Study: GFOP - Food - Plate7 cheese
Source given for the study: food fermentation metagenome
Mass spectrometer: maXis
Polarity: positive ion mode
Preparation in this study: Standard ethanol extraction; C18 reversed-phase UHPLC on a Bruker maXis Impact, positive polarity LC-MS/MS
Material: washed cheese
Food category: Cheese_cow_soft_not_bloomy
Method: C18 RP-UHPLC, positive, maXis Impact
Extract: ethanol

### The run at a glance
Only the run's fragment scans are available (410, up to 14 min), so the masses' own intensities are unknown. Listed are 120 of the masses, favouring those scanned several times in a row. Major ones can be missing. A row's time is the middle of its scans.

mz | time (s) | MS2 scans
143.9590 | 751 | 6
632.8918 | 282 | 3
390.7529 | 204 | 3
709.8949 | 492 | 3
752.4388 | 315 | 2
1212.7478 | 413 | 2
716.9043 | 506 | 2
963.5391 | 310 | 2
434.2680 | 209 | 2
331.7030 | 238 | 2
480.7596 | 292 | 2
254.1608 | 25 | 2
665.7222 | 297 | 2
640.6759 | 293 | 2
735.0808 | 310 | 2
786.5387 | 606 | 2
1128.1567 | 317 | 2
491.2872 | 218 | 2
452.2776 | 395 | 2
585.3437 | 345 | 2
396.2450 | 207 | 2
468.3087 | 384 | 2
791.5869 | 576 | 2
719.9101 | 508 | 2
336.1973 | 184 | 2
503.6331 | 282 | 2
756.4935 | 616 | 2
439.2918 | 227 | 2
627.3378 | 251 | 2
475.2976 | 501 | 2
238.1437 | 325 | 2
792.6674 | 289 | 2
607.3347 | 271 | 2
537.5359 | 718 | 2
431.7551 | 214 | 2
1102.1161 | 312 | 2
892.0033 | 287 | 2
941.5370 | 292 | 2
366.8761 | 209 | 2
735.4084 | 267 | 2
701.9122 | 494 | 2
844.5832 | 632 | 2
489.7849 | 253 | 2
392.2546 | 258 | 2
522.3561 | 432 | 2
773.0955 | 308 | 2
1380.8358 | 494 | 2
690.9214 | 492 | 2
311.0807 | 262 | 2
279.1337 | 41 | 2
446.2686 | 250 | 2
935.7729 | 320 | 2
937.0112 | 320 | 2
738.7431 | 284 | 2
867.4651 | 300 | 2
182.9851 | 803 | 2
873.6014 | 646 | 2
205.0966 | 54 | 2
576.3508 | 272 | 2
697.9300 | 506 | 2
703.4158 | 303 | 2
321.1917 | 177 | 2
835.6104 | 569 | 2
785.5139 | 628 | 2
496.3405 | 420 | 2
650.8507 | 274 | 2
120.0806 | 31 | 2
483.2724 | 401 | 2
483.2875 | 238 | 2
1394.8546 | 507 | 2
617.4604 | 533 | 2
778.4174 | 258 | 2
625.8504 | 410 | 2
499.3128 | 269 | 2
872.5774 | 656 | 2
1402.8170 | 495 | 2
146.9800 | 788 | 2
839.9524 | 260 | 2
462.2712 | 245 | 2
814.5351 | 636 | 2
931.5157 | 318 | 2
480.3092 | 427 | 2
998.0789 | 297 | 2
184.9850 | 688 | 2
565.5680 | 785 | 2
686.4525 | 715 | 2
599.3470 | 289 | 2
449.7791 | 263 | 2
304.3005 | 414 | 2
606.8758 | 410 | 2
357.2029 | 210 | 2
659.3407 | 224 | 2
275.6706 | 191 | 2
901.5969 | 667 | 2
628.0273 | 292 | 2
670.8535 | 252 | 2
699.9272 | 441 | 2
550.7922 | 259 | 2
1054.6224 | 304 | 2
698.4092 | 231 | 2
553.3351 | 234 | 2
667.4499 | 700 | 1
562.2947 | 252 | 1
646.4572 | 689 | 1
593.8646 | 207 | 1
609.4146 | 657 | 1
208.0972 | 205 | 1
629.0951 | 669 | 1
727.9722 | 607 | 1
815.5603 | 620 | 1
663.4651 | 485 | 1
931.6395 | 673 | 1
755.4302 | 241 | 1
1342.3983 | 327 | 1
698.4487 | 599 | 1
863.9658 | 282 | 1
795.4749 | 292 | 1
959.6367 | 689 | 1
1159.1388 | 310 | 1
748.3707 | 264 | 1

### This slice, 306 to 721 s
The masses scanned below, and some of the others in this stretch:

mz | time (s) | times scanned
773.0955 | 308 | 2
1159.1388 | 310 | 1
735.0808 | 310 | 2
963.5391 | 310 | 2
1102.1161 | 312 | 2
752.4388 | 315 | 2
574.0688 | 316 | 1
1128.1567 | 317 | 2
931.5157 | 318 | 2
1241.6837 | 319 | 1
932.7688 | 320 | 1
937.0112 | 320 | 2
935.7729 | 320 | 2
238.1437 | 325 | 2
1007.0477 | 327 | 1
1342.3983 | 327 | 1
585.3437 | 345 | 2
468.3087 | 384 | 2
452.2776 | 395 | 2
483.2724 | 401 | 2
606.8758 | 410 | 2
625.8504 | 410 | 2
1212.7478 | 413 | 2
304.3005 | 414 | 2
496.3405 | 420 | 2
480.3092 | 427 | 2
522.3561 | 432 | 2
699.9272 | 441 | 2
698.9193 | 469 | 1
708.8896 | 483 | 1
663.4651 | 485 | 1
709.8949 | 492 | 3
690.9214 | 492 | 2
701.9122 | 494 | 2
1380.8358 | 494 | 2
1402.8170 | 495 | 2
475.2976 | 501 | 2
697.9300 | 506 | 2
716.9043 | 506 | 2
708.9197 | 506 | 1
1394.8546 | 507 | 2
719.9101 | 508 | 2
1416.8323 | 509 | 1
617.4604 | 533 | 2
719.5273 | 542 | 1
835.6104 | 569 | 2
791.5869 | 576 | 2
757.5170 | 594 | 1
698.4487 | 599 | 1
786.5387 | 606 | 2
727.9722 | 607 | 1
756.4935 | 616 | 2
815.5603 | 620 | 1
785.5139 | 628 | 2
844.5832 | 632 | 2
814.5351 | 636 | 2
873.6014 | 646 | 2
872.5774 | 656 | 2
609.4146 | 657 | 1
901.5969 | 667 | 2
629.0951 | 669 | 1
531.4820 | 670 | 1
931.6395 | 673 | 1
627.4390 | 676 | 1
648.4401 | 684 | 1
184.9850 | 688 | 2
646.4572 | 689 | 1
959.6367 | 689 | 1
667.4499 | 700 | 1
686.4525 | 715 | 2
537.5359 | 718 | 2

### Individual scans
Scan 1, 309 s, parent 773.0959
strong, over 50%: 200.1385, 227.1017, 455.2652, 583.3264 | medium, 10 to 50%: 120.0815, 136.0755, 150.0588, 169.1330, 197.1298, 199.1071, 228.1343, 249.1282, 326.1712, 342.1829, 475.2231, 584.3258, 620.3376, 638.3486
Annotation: Fragments with one fitting formula: 120.0815 C8H10N+. Commonly read as 120.0815 (phenylalanine immonium), though other structures fit.

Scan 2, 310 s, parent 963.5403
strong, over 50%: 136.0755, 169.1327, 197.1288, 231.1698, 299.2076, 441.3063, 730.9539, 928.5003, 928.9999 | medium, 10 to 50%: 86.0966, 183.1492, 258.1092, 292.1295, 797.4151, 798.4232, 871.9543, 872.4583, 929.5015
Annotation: Losses from the precursor: H2O + NH3 to 928.5003. Fragments with one fitting formula: 86.0966 C5H12N+. Commonly read as 86.0966 (leucine or isoleucine immonium), though other structures fit.

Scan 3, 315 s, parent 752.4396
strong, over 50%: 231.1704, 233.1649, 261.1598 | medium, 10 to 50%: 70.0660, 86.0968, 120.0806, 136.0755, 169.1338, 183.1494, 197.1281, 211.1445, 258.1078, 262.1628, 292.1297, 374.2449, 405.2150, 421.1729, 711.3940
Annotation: Fragments with one fitting formula: 169.1338 C9H17N2O+, 120.0806 C8H10N+, 86.0968 C5H12N+, 70.0660 C4H8N+. Commonly read as 120.0806 (phenylalanine immonium), 86.0968 (leucine or isoleucine immonium), though other structures fit.

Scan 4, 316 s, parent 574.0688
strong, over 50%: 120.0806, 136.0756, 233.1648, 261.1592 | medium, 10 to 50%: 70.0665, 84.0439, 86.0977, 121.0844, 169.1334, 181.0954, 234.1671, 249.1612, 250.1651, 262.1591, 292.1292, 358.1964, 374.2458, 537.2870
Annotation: Fragments with one fitting formula: 136.0756 C8H10NO+, 120.0806 C8H10N+, 84.0439 C4H6NO+. Commonly read as 136.0756 (tyrosine immonium), 120.0806 (phenylalanine immonium), though other structures fit.

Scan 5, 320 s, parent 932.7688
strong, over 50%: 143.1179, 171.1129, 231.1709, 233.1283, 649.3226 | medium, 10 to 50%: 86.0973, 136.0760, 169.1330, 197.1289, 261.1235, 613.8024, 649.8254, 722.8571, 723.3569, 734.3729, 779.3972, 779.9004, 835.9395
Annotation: Fragments with one fitting formula: 143.1179 C7H15N2O+, 136.0760 C8H10NO+. Commonly read as 136.0760 (tyrosine immonium), though other structures fit.

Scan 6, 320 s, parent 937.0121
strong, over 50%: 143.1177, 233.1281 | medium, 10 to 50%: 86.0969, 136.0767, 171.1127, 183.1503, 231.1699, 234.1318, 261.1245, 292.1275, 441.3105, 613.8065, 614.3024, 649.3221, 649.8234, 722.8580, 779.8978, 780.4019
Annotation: Fragments with one fitting formula: 86.0969 C5H12N+. Commonly read as 86.0969 (leucine or isoleucine immonium), though other structures fit.

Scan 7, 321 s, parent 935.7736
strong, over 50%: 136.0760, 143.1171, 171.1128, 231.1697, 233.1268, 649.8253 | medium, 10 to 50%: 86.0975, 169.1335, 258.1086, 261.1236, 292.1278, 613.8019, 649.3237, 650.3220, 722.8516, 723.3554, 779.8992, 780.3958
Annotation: Fragments with one fitting formula: 136.0760 C8H10NO+. Commonly read as 136.0760 (tyrosine immonium), though other structures fit.

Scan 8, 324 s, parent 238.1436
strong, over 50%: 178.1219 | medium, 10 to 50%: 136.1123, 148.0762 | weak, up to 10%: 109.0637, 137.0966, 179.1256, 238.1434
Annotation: Ion C13H20NO3+, likely [M+H]+ of C13H19NO3; structure open.
Annotated peaks:
  238.1434 = C13H20NO3+ (precursor)
  178.1219 = C11H16NO+ (loss of C2H4O2)
  148.0762 = C9H10NO+ (loss of C4H10O2)
  137.0966 = C9H13O+
  136.1123 = C9H14N+
  109.0637 = C7H9O+

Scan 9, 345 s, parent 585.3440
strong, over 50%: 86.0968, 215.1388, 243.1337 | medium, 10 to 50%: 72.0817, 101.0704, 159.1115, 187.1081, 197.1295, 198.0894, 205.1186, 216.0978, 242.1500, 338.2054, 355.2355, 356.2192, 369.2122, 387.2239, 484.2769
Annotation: Fragments with one fitting formula: 101.0704 C4H9N2O+, 86.0968 C5H12N+. Commonly read as 86.0968 (leucine or isoleucine immonium), though other structures fit.

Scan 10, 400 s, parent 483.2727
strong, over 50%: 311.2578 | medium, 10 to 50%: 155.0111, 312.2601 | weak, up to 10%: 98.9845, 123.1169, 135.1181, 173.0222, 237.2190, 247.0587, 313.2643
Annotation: A weak lead: LPG 16:1, C22H43O9P, [M+H]+.
Annotated peaks:
  311.2578 = C19H35O3+
  155.0111 = C3H8O5P+
  123.1169 = C9H15+
  98.9845 = H4O4P+

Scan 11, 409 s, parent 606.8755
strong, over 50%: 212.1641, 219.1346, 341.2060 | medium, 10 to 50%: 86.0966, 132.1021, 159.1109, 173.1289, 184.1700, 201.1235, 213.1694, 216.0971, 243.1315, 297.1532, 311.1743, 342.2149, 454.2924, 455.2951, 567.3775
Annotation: Fragments with one fitting formula: 132.1021 C6H14NO2+, 86.0966 C5H12N+. Commonly read as 86.0966 (leucine or isoleucine immonium), though other structures fit.

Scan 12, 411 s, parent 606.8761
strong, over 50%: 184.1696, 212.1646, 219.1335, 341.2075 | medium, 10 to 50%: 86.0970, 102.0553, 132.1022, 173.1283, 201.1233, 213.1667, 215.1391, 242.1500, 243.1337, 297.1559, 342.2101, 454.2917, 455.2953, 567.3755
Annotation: Fragments with one fitting formula: 132.1022 C6H14NO2+, 102.0553 C4H8NO2+, 86.0970 C5H12N+. Commonly read as 86.0970 (leucine or isoleucine immonium), though other structures fit.

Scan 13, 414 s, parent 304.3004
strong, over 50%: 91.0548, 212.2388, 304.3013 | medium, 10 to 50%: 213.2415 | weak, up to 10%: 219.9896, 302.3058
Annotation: Composition C21H38N+; not identified further. A better scan would help confirm this.

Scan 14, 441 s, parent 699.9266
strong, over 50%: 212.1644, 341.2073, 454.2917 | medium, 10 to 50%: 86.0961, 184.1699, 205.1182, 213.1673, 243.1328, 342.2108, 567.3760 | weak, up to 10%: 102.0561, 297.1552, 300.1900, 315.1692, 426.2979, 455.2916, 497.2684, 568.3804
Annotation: Fragments with one fitting formula: 86.0961 C5H12N+. Commonly read as 86.0961 (leucine or isoleucine immonium), though other structures fit.

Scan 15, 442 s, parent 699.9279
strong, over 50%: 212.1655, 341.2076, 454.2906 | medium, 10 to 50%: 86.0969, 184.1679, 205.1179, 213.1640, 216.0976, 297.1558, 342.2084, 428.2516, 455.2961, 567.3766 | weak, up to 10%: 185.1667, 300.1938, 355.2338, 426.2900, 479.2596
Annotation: Fragments with one fitting formula: 86.0969 C5H12N+. Commonly read as 86.0969 (leucine or isoleucine immonium), though other structures fit.

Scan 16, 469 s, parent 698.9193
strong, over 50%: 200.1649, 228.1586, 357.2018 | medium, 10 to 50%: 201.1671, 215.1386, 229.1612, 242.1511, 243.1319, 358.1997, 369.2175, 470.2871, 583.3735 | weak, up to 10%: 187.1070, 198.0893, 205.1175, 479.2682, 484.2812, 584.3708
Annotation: Unassigned.

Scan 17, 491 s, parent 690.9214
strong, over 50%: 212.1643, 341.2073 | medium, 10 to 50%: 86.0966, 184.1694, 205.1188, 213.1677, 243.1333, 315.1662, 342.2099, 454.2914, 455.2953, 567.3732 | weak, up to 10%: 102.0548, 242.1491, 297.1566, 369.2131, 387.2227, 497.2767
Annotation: Fragments with one fitting formula: 102.0548 C4H8NO2+, 86.0966 C5H12N+. Commonly read as 86.0966 (leucine or isoleucine immonium), though other structures fit.

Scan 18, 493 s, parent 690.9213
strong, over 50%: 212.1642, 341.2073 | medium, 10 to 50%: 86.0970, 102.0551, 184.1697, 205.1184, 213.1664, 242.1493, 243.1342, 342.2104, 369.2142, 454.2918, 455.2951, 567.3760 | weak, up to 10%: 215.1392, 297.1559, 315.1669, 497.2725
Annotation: Fragments with one fitting formula: 102.0551 C4H8NO2+, 86.0970 C5H12N+. Commonly read as 86.0970 (leucine or isoleucine immonium), though other structures fit.

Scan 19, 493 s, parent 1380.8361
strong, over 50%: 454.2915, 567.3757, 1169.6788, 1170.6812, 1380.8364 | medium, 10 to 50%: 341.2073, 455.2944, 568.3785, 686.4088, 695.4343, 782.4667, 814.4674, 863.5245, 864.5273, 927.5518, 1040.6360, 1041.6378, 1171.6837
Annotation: Composition C65H114N13O19+; not identified further.

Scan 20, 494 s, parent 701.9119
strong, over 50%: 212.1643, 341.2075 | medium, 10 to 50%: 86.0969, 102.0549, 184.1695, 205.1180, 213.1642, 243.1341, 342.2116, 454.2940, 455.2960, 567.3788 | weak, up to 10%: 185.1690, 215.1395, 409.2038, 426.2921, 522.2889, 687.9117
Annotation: Fragments with one fitting formula: 102.0549 C4H8NO2+, 86.0969 C5H12N+. Commonly read as 86.0969 (leucine or isoleucine immonium), though other structures fit.

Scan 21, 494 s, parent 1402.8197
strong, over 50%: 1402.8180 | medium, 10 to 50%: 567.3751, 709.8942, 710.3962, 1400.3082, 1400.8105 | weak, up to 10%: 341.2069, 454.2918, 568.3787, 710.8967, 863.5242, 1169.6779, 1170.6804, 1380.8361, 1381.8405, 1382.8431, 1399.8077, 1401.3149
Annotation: Composition C65H113N13NaO19+; not identified further. This ion alone may not settle the call.

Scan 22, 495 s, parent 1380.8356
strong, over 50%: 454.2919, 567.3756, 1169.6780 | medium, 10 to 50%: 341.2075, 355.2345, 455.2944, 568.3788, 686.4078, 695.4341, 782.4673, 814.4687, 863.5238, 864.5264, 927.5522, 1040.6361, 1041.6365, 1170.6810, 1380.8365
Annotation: Composition C65H114N13O19+; not identified further. Likely class: Peptidomimetics.

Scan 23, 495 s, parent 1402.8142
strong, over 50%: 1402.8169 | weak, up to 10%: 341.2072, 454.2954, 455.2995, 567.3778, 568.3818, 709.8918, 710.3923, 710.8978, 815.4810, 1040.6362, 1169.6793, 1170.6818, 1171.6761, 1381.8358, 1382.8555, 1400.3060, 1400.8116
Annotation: Composition C65H113N13NaO19+; not identified further. This ion alone may not settle the call.

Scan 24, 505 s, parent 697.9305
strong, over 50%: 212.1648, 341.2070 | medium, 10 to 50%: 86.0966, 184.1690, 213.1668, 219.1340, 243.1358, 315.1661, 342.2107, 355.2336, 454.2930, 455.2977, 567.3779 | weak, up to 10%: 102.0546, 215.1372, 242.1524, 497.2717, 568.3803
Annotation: Fragments with one fitting formula: 102.0546 C4H8NO2+, 86.0966 C5H12N+. Commonly read as 86.0966 (leucine or isoleucine immonium), though other structures fit.

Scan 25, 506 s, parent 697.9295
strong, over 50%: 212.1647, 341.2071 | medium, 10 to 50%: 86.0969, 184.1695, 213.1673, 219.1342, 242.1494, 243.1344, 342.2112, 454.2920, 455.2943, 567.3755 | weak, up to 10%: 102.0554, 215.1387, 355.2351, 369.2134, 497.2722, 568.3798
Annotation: Fragments with one fitting formula: 102.0554 C4H8NO2+, 86.0969 C5H12N+. Commonly read as 86.0969 (leucine or isoleucine immonium), though other structures fit.

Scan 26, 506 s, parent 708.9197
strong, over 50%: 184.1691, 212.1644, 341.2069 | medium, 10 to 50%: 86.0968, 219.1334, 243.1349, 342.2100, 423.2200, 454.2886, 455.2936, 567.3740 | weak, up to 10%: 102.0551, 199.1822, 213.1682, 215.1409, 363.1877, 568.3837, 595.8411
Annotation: Fragments with one fitting formula: 102.0551 C4H8NO2+, 86.0968 C5H12N+. Commonly read as 86.0968 (leucine or isoleucine immonium), though other structures fit.

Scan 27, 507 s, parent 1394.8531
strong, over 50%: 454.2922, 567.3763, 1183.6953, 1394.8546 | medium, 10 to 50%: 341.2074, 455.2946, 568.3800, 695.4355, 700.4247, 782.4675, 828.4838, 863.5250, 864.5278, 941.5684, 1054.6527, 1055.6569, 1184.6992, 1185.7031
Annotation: Composition C66H116N13O19+; not identified further. Likely class: Peptidomimetics.

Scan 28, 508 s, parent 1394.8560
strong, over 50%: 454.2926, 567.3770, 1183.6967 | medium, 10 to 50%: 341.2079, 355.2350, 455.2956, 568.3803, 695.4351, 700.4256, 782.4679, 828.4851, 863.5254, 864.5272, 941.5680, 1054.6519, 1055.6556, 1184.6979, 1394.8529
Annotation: Composition C66H116N13O19+; not identified further.

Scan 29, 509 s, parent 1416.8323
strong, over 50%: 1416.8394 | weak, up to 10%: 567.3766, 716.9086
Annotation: Composition C66H115N13NaO19+; not identified further. This ion alone may not settle the call.

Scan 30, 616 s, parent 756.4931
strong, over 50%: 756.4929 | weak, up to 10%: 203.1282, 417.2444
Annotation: Probably LPC 36:10, C44H70NO7P, as [M+H]+. A better scan would help confirm this.
Annotated peaks:
  756.4929 = C44H71NO7P+ (precursor)
  417.2444 = C24H36NO3P+•
  203.1282 = C10H19O4+

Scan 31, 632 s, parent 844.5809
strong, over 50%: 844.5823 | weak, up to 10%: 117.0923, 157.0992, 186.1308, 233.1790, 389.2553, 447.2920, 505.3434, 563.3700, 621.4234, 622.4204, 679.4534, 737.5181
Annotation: Ion formula probably C47H84NNaO8P+. A better scan would help confirm this.

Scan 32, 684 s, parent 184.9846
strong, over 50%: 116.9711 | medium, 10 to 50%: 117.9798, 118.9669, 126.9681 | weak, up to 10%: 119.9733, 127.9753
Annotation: Likely inorganic or metal-containing ion.

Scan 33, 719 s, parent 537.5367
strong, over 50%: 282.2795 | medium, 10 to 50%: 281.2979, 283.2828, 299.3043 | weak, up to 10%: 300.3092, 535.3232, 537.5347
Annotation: Tentatively N-[2-(hexadecanoylamino)ethyl]hexadecanamide, CCCCCCCCCCCCCCCC(=O)NCCNC(=O)CCCCCCCCCCCCCCC or a related isomer (C34H68N2O2, [M+H]+). Likely class: Fatty Acyls. A better scan would help confirm this.
Annotated peaks:
  537.5347 = C34H69N2O2+ (precursor)
  299.3043 = C18H39N2O+
  282.2795 = C18H36NO+

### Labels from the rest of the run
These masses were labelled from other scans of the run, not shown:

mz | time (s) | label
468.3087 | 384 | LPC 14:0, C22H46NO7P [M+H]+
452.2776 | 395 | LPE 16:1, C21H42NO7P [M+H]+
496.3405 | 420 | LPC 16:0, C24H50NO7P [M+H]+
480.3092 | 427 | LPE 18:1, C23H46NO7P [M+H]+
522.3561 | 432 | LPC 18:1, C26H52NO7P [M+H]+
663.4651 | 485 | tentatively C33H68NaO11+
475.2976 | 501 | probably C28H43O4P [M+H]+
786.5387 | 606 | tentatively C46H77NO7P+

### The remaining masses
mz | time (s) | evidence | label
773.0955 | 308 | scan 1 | unlabelled
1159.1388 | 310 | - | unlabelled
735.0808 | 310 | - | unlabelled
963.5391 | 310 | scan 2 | unlabelled
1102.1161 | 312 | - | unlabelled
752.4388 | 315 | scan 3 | unlabelled
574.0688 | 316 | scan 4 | unlabelled
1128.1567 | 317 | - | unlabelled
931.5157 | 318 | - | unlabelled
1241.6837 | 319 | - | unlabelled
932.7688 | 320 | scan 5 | unlabelled
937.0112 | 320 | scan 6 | unlabelled
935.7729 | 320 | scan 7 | unlabelled
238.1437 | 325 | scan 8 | probably C13H19NO3 [M+H]+
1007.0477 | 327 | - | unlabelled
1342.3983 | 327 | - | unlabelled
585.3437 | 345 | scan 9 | unlabelled
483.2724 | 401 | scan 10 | tentatively LPG 16:1, C22H43O9P [M+H]+
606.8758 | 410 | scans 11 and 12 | unlabelled
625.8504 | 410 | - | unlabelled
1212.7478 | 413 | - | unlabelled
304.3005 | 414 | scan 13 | probably C21H38N+
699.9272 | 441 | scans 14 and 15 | unlabelled
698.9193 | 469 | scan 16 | unlabelled
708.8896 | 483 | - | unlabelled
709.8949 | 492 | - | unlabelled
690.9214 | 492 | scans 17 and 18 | unlabelled
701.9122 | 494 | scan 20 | unlabelled
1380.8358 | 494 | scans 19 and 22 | C65H114N13O19+
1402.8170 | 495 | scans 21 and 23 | probably C65H113N13NaO19+
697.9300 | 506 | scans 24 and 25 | unlabelled
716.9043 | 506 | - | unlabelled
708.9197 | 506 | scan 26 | unlabelled
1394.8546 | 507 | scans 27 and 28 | C66H116N13O19+
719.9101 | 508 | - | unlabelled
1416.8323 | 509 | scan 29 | probably C66H115N13NaO19+
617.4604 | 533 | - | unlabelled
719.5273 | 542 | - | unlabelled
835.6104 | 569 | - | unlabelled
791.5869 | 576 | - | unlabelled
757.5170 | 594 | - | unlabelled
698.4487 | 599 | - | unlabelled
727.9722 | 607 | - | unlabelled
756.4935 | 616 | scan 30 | likely LPC 36:10, C44H70NO7P [M+H]+
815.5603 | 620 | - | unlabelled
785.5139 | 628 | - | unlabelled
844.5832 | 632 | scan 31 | tentatively C47H84NNaO8P+
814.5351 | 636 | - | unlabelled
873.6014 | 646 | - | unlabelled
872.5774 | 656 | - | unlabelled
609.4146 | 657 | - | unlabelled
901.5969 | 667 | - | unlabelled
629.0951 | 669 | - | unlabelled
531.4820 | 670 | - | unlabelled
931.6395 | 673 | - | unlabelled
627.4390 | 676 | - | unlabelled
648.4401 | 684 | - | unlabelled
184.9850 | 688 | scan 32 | probably an inorganic or metal-containing ion
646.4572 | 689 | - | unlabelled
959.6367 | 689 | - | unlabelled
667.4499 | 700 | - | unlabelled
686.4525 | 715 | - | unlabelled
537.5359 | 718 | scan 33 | tentatively N-[2-(hexadecanoylamino)ethyl]hexadecanamide or an isomer, C34H68N2O2 [M+H]+, usually a lab contaminant